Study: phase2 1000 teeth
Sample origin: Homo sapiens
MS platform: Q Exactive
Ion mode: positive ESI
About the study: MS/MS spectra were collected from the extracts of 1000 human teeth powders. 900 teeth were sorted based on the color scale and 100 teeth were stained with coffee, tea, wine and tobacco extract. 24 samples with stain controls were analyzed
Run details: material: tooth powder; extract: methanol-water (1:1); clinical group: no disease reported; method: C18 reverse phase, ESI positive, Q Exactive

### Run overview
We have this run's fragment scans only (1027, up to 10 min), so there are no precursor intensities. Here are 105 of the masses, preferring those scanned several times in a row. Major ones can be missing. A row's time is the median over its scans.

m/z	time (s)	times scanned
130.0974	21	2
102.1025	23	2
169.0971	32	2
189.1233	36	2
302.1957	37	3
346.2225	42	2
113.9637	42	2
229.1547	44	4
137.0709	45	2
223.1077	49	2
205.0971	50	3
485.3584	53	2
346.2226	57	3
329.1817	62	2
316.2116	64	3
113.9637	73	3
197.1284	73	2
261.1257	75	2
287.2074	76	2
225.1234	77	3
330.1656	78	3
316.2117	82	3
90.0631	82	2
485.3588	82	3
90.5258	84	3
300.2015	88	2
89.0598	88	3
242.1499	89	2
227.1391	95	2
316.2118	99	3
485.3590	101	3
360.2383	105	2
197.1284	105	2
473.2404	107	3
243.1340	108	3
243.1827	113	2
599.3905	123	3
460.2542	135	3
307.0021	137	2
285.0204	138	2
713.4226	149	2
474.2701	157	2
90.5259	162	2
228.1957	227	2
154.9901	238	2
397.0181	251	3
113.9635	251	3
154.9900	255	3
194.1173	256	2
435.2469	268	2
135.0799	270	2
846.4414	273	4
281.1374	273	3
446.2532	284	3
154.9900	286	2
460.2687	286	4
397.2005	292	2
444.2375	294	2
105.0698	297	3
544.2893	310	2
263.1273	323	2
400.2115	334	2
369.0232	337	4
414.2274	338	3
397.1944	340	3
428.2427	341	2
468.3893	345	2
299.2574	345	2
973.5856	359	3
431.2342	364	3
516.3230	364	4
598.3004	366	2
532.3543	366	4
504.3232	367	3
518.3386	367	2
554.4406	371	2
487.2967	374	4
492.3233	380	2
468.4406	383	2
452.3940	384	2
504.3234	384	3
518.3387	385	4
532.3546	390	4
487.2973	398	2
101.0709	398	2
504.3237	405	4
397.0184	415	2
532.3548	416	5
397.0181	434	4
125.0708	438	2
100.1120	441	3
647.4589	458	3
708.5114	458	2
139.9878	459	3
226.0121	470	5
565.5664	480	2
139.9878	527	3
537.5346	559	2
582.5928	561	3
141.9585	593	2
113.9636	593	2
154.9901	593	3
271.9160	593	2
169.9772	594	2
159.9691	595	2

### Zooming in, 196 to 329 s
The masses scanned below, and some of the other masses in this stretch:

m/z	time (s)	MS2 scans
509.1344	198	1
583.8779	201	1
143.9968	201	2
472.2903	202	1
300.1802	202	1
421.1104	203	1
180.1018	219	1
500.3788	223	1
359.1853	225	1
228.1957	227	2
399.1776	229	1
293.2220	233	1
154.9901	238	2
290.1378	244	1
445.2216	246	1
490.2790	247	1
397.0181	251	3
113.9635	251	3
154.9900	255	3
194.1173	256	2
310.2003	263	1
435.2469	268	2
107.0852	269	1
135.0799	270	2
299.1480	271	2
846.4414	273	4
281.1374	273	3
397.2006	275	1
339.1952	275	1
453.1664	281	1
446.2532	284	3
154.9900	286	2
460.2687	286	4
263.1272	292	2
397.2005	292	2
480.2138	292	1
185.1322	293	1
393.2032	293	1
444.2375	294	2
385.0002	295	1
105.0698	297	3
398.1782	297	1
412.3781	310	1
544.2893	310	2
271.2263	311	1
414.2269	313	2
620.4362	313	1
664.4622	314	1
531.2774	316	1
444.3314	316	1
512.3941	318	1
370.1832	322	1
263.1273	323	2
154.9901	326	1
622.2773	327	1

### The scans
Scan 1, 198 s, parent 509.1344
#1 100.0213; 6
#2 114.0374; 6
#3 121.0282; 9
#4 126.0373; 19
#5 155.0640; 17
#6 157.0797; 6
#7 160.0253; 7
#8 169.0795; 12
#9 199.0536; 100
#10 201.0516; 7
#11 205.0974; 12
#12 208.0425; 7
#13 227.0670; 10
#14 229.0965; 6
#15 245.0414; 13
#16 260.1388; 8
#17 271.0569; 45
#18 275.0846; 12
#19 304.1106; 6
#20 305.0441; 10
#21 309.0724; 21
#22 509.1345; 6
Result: Likely formula C22H28N4O4S3 ([M+H]+, ion C22H29N4O4S3+). Estimated probability 0.78.
Fragment ions: 100.0213 C4H6NS+ | 114.0374 C5H8NS+ | 121.0282 C7H5O2+ | 126.0373 C6H8NS+ | 155.0640 C7H11N2S+ | 157.0797 C7H13N2S+ | 160.0253 C6H10NS2+ | 169.0795 C8H13N2S+ | 201.0516 C8H13N2S2+ | 205.0974 C11H13N2O2+ | 208.0425 C10H10NO2S+ | 227.0670 C10H15N2S2+ | 260.1388 C14H18N3O2+ | 304.1106 C15H18N3O2S+ | 309.0724 C14H17N2O2S2+ | 509.1345 precursor

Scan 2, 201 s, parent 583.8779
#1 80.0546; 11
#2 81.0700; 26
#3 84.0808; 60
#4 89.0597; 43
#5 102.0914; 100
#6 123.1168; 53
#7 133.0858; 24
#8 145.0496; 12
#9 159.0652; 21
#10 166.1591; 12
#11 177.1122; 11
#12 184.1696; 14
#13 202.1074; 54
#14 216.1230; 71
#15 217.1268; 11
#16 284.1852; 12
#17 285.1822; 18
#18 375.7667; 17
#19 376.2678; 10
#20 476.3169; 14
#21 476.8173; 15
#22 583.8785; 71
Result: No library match. No confident formula. Small ions: 166.1591 C11H20N+, 133.0858 C6H13O3+, 123.1168 C9H15+, 102.0914 C5H12NO+, 89.0597 C4H9O2+, 84.0808 C5H10N+, 81.0700 C6H9+.

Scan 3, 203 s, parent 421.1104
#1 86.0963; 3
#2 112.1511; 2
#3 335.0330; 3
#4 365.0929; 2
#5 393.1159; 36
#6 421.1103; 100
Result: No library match. No confident formula. Precursor loses CO to 393.1159. Small ions: 86.0963 C5H12N+.

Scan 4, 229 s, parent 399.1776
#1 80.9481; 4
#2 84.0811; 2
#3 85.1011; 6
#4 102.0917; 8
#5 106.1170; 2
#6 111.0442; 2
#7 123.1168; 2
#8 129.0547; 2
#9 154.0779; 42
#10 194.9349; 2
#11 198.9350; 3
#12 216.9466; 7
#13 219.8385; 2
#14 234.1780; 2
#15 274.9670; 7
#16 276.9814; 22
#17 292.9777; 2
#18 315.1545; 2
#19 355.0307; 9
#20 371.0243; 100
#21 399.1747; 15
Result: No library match. No confident formula. Small ions: 102.0917 C5H12NO+, 85.1011 C6H13+.

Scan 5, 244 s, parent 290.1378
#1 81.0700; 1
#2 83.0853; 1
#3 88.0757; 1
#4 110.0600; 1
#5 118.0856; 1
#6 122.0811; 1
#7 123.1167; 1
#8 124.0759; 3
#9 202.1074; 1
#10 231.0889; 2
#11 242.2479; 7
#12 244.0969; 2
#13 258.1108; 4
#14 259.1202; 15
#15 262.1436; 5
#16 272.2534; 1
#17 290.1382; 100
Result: Tentative composition C16H20NO4+. Estimated probability 0.59.
Fragment ions: 81.0700 C6H9+ | 83.0853 C6H11+ | 118.0856 C5H12NO2+ | 122.0811 C4H12NO3+ | 123.1167 C9H15+ | 124.0759 C7H10NO+ | 231.0889 C13H13NO3+• | 244.0969 C14H14NO3+ (loss of C2H6O) | 259.1202 C15H17NO3+• | 262.1436 C15H20NO3+ (loss of CO) | 290.1382 precursor

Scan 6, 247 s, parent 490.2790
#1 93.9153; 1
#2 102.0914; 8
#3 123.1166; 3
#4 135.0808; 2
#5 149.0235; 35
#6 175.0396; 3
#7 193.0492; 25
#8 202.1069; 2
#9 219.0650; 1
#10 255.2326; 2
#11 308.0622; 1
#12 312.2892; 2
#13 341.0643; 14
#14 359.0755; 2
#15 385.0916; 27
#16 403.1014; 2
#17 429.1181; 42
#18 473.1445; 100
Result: Ion formula C27H40NO7+; adduct and structure open. This scan alone may not settle the call. Much of the strong signal is not assigned to this ion.

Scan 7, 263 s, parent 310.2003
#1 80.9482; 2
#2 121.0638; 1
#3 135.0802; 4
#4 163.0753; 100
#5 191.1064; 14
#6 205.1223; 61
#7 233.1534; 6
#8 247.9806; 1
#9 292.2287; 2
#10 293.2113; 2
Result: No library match. Formula candidates: C17H28NO4+, score 0.72. If C17H28NO4+: fragment formulas: 233.1534 C15H21O2+, 205.1223 C13H17O2+, 191.1064 C12H15O2+, 163.0753 C10H11O2+.

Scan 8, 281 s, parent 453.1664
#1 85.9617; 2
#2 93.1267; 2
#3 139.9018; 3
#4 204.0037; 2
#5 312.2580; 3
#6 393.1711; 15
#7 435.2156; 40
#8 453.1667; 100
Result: Tentative composition C24H30KO6+. This scan alone may not settle the call.

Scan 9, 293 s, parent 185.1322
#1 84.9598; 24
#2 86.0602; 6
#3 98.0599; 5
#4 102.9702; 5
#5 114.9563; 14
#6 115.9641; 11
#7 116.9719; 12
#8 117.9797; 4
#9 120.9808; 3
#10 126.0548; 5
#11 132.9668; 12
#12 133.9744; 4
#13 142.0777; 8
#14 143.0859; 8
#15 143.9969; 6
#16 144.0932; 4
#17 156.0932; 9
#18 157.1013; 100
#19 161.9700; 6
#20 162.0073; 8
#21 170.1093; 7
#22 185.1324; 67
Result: Tentative composition C14H17+. Estimated probability 0.78.
Fragment ions: 143.0859 C11H11+ (loss of C3H6) | 157.1013 C12H13+ (loss of C2H4) | 185.1324 precursor

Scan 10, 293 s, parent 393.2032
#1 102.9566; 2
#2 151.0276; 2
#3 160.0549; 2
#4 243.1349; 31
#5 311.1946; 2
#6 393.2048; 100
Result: Likely formula C21H24N6O2 ([M+H]+, ion C21H25N6O2+). Estimated probability 0.75.
Fragment ions: 243.1349 C12H15N6+ | 393.2048 precursor

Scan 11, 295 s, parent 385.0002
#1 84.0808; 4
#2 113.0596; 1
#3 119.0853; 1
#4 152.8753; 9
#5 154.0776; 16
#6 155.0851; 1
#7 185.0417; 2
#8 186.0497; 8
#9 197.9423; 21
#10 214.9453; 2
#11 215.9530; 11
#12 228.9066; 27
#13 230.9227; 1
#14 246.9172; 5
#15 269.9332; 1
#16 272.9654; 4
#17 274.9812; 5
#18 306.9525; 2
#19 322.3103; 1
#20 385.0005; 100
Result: Likely inorganic or metal-containing ion. Estimated probability 0.80.

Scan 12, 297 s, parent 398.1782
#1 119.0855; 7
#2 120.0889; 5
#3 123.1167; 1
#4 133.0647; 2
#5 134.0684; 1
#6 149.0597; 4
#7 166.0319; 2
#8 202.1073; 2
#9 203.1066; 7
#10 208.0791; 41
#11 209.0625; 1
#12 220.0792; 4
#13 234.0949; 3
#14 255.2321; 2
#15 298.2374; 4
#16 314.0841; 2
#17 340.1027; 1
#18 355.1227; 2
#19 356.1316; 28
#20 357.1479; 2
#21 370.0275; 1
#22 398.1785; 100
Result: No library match. Formula candidates: C23H28NO3S+, score 0.47. Precursor loses C3H6 to 356.1316. Small ions: 119.0855 C9H11+.

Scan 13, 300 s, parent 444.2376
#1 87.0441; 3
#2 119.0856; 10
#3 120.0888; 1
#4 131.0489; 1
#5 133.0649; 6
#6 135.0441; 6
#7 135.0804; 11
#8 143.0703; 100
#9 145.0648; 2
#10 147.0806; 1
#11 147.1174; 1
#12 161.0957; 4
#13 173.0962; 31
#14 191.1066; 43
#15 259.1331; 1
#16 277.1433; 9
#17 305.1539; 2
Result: Likely C=C(C)C(=O)OCC(O)COc1ccc(C(C)(C)c2ccc(OCC3CO3)cc2)cc1 (C25H30O6, [M+NH4]+). Estimated probability 0.72. Likely class: Benzene and substituted derivatives.
Possible structures for C25H30O6 [M+NH4]+ (probability): 0.72 C=C(C)C(=O)OCC(O)COc1ccc(C(C)(C)c2ccc(OCC3CO3)cc2)cc1 | 0.28 not listed
Fragment ions: 119.0856 C9H11+ | 133.0649 C9H9O+ | 135.0441 C8H7O2+ | 135.0804 C9H11O+ | 143.0703 C7H11O3+ | 173.0962 C12H13O+ | 191.1066 C12H15O2+ | 277.1433 C16H21O4+

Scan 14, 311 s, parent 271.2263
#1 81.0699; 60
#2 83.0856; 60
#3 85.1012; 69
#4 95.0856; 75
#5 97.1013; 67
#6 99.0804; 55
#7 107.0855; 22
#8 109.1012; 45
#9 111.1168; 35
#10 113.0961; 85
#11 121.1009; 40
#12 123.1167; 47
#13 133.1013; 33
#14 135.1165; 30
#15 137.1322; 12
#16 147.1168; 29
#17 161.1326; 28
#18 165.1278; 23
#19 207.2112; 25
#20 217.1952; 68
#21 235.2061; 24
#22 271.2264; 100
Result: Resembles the [M+H]+ spectrum of 12-Hydroxy lauric acid (O=C(O)CCCCCCCCCCCO, m/z 217.1798); the precursor differs by +C4H6. So [M+H]+ of C16H30O3. The scaffold is a hypothesis.
Fragment ions: 81.0699 C6H9+ | 83.0856 C6H11+ | 85.1012 C6H13+ | 95.0856 C7H11+ | 97.1013 C7H13+ | 99.0804 C6H11O+ | 107.0855 C8H11+ | 109.1012 C8H13+ | 111.1168 C8H15+ | 113.0961 C7H13O+ | 121.1009 C9H13+ | 123.1167 C9H15+ | 133.1013 C10H13+ | 135.1165 C10H15+ | 137.1322 C10H17+ | 147.1168 C11H15+ | 217.1952 C16H25+ (loss of 3 H2O) | 235.2061 C16H27O+ (loss of 2 H2O) | 271.2264 precursor

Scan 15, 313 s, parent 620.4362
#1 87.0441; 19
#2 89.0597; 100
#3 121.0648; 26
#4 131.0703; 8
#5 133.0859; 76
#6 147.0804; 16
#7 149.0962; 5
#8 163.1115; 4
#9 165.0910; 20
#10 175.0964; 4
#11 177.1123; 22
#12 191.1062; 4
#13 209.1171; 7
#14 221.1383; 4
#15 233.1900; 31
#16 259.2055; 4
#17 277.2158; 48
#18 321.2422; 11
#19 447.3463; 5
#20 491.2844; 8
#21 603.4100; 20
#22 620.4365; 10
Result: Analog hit: Nonoxynol-9 | CCCCCCCCCc1ccc(OCCOCCOCCOCCOCCOCCOCCOCCOCCO)cc1 | [M+NH4]+ | delta -14.0157 | -CH2. Ion C32H62NO10+, neutral C32H58O10. Probably one CH2 fewer (demethylated form or lower homolog); the site is not known. Treat the relationship as a lead only.
Fragment ions: 87.0441 C4H7O2+ | 89.0597 C4H9O2+ | 121.0648 C8H9O+ | 131.0703 C6H11O3+ | 133.0859 C6H13O3+ | 147.0804 C10H11O+ | 149.0962 C10H13O+ | 163.1115 C11H15O+ | 165.0910 C10H13O2+ | 175.0964 C8H15O4+ | 177.1123 C8H17O4+ | 191.1062 C12H15O2+ | 209.1171 C12H17O3+ | 221.1383 C10H21O5+ | 233.1900 C16H25O+ | 259.2055 C18H27O+ | 277.2158 C18H29O2+ | 321.2422 C20H33O3+ | 491.2844 C24H43O10+ | 603.4100 C32H59O10+ (loss of NH3) | 620.4365 precursor

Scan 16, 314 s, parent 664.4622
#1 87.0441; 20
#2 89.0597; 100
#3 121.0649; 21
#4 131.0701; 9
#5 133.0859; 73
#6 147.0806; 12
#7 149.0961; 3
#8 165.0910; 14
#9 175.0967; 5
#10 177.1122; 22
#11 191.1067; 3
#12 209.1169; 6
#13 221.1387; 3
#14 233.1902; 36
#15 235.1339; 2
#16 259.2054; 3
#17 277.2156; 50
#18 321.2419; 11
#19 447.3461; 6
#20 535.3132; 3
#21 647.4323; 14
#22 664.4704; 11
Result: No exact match. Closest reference: Nonoxynol-9, CCCCCCCCCc1ccc(OCCOCCOCCOCCOCCOCCOCCOCCOCCO)cc1 ([M+NH4]+ 634.4525), shifted by +30.0106 (+CH2O). Formula C34H62O11, [M+NH4]+. Treat the relationship as a lead only.
Fragment ions: 87.0441 C4H7O2+ | 89.0597 C4H9O2+ | 121.0649 C8H9O+ | 131.0701 C6H11O3+ | 133.0859 C6H13O3+ | 147.0806 C10H11O+ | 149.0961 C10H13O+ | 165.0910 C10H13O2+ | 175.0967 C8H15O4+ | 177.1122 C8H17O4+ | 191.1067 C12H15O2+ | 209.1169 C12H17O3+ | 221.1387 C10H21O5+ | 277.2156 C18H29O2+ | 321.2419 C20H33O3+ | 664.4704 precursor

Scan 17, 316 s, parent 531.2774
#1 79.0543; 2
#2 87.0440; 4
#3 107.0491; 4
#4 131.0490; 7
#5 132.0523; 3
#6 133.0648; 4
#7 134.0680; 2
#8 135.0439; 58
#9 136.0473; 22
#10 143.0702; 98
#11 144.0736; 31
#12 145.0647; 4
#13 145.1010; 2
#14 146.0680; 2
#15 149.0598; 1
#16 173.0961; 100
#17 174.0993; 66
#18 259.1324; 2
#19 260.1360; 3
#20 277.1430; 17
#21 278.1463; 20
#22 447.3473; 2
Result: Likely C=C(C)C(=O)OCC(O)COc1ccc(C(C)(C)c2ccc(OCC(O)COC(=O)C(=C)C)cc2)cc1 or a close isomer (C29H36O8, [M+NH4]+). The selected precursor is its M+1 isotope peak. Estimated probability 0.78.

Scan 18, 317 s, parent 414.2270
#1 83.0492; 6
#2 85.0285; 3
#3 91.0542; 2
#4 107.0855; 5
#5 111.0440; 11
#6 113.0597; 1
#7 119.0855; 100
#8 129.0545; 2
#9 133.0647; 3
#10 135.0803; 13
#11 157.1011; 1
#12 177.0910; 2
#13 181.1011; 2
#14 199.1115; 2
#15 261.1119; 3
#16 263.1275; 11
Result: Ion formula C24H32NO5+; adduct and structure open. Estimated probability 0.96.
Fragment ions: 83.0492 C5H7O+ | 107.0855 C8H11+ | 111.0440 C6H7O2+ | 119.0855 C9H11+ | 135.0803 C9H11O+ | 263.1275 C15H19O4+

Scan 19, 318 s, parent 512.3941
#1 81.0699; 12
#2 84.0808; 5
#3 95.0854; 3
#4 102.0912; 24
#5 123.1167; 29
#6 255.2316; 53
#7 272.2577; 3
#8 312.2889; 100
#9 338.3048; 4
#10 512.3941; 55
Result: Tentative composition C29H54NO6+. Estimated probability 0.77.
Fragment ions: 81.0699 C6H9+ | 84.0808 C5H10N+ | 102.0912 C5H12NO+ | 123.1167 C9H15+ | 255.2316 C16H31O2+ | 312.2889 C19H38NO2+ | 338.3048 C21H40NO2+ | 512.3941 precursor

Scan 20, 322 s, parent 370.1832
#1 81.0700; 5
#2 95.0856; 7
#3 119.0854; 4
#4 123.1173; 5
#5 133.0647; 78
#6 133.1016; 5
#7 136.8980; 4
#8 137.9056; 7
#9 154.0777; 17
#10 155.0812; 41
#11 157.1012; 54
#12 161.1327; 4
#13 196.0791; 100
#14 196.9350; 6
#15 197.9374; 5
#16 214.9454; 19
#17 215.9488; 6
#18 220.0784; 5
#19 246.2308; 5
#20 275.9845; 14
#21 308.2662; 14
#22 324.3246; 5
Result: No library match. Formula candidates: C22H28NO2S+, score 0.17. Small ions: 157.1012 C12H13+, 95.0856 C7H11+, 81.0700 C6H9+.

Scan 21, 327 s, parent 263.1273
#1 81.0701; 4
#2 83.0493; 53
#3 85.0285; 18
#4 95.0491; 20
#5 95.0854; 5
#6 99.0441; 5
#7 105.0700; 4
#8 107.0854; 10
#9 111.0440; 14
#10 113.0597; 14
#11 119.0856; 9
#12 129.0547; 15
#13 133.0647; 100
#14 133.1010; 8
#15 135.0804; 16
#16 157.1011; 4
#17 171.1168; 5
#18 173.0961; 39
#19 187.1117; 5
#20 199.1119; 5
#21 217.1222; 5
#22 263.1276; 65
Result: Ion formula C15H19O4+; adduct and structure open. Estimated probability 0.99.
Fragment ions: 81.0701 C6H9+ | 83.0493 C5H7O+ | 85.0285 C4H5O2+ | 95.0491 C6H7O+ | 95.0854 C7H11+ | 99.0441 C5H7O2+ | 105.0700 C8H9+ | 107.0854 C8H11+ | 111.0440 C6H7O2+ | 113.0597 C6H9O2+ | 119.0856 C9H11+ | 129.0547 C6H9O3+ | 133.0647 C9H9O+ | 133.1010 C10H13+ | 135.0804 C9H11O+ | 171.1168 C13H15+ (loss of C2H4O4) | 173.0961 C12H13O+ (loss of C3H6O3) | 187.1117 C13H15O+ (loss of C2H4O3) | 199.1119 C14H15O+ (loss of CH2O2 + H2O) | 217.1222 C14H17O2+ (loss of CH2O2) | 263.1276 precursor

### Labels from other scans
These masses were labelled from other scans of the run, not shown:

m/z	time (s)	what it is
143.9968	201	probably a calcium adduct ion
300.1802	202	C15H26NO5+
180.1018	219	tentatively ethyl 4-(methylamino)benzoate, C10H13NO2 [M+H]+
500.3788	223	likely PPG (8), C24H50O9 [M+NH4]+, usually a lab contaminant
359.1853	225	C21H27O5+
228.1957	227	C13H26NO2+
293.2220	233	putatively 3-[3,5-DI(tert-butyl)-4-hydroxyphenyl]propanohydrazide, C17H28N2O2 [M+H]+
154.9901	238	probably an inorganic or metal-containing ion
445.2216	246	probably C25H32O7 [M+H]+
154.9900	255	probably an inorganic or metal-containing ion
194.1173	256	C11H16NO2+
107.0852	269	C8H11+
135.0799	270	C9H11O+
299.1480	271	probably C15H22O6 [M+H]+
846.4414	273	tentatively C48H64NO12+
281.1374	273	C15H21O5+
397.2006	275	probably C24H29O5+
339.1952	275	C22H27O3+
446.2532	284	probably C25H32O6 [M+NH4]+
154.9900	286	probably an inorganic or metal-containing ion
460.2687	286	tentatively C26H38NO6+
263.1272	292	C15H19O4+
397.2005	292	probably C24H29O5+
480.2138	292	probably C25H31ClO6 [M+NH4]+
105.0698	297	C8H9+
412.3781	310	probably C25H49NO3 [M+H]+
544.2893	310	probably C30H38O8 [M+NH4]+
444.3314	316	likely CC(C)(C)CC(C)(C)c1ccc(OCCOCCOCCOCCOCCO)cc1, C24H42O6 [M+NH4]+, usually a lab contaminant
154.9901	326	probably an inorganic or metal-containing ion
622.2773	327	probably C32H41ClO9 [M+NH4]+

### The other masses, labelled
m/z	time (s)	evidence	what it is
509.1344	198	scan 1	probably C22H28N4O4S3 [M+H]+
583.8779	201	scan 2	unlabelled
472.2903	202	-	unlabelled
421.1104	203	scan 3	unlabelled
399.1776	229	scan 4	unlabelled
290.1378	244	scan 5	tentatively C16H20NO4+
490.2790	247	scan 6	probably C27H40NO7+ (the spectrum may be mixed)
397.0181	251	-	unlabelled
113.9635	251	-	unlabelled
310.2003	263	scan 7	unlabelled
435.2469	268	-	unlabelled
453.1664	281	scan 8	tentatively C24H30KO6+
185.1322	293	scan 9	tentatively C14H17+
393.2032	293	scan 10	probably C21H24N6O2 [M+H]+
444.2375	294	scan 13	likely C=C(C)C(=O)OCC(O)COc1ccc(C(C)(C)c2ccc(OCC3CO3)cc2)cc1, C25H30O6 [M+NH4]+
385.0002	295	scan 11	probably an inorganic or metal-containing ion
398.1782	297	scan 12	unlabelled
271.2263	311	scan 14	probably C16H30O3 [M+H]+
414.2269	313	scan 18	C24H32NO5+
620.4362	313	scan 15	probably C32H58O10 [M+NH4]+, in a PEG-type series, so probably a contaminant
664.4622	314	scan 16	probably C34H62O11 [M+NH4]+, in a PEG-type series, so probably a contaminant
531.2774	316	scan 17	perhaps an isotope peak of C29H40NO8+
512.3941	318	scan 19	tentatively C29H54NO6+
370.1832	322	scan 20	unlabelled
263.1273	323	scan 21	C15H19O4+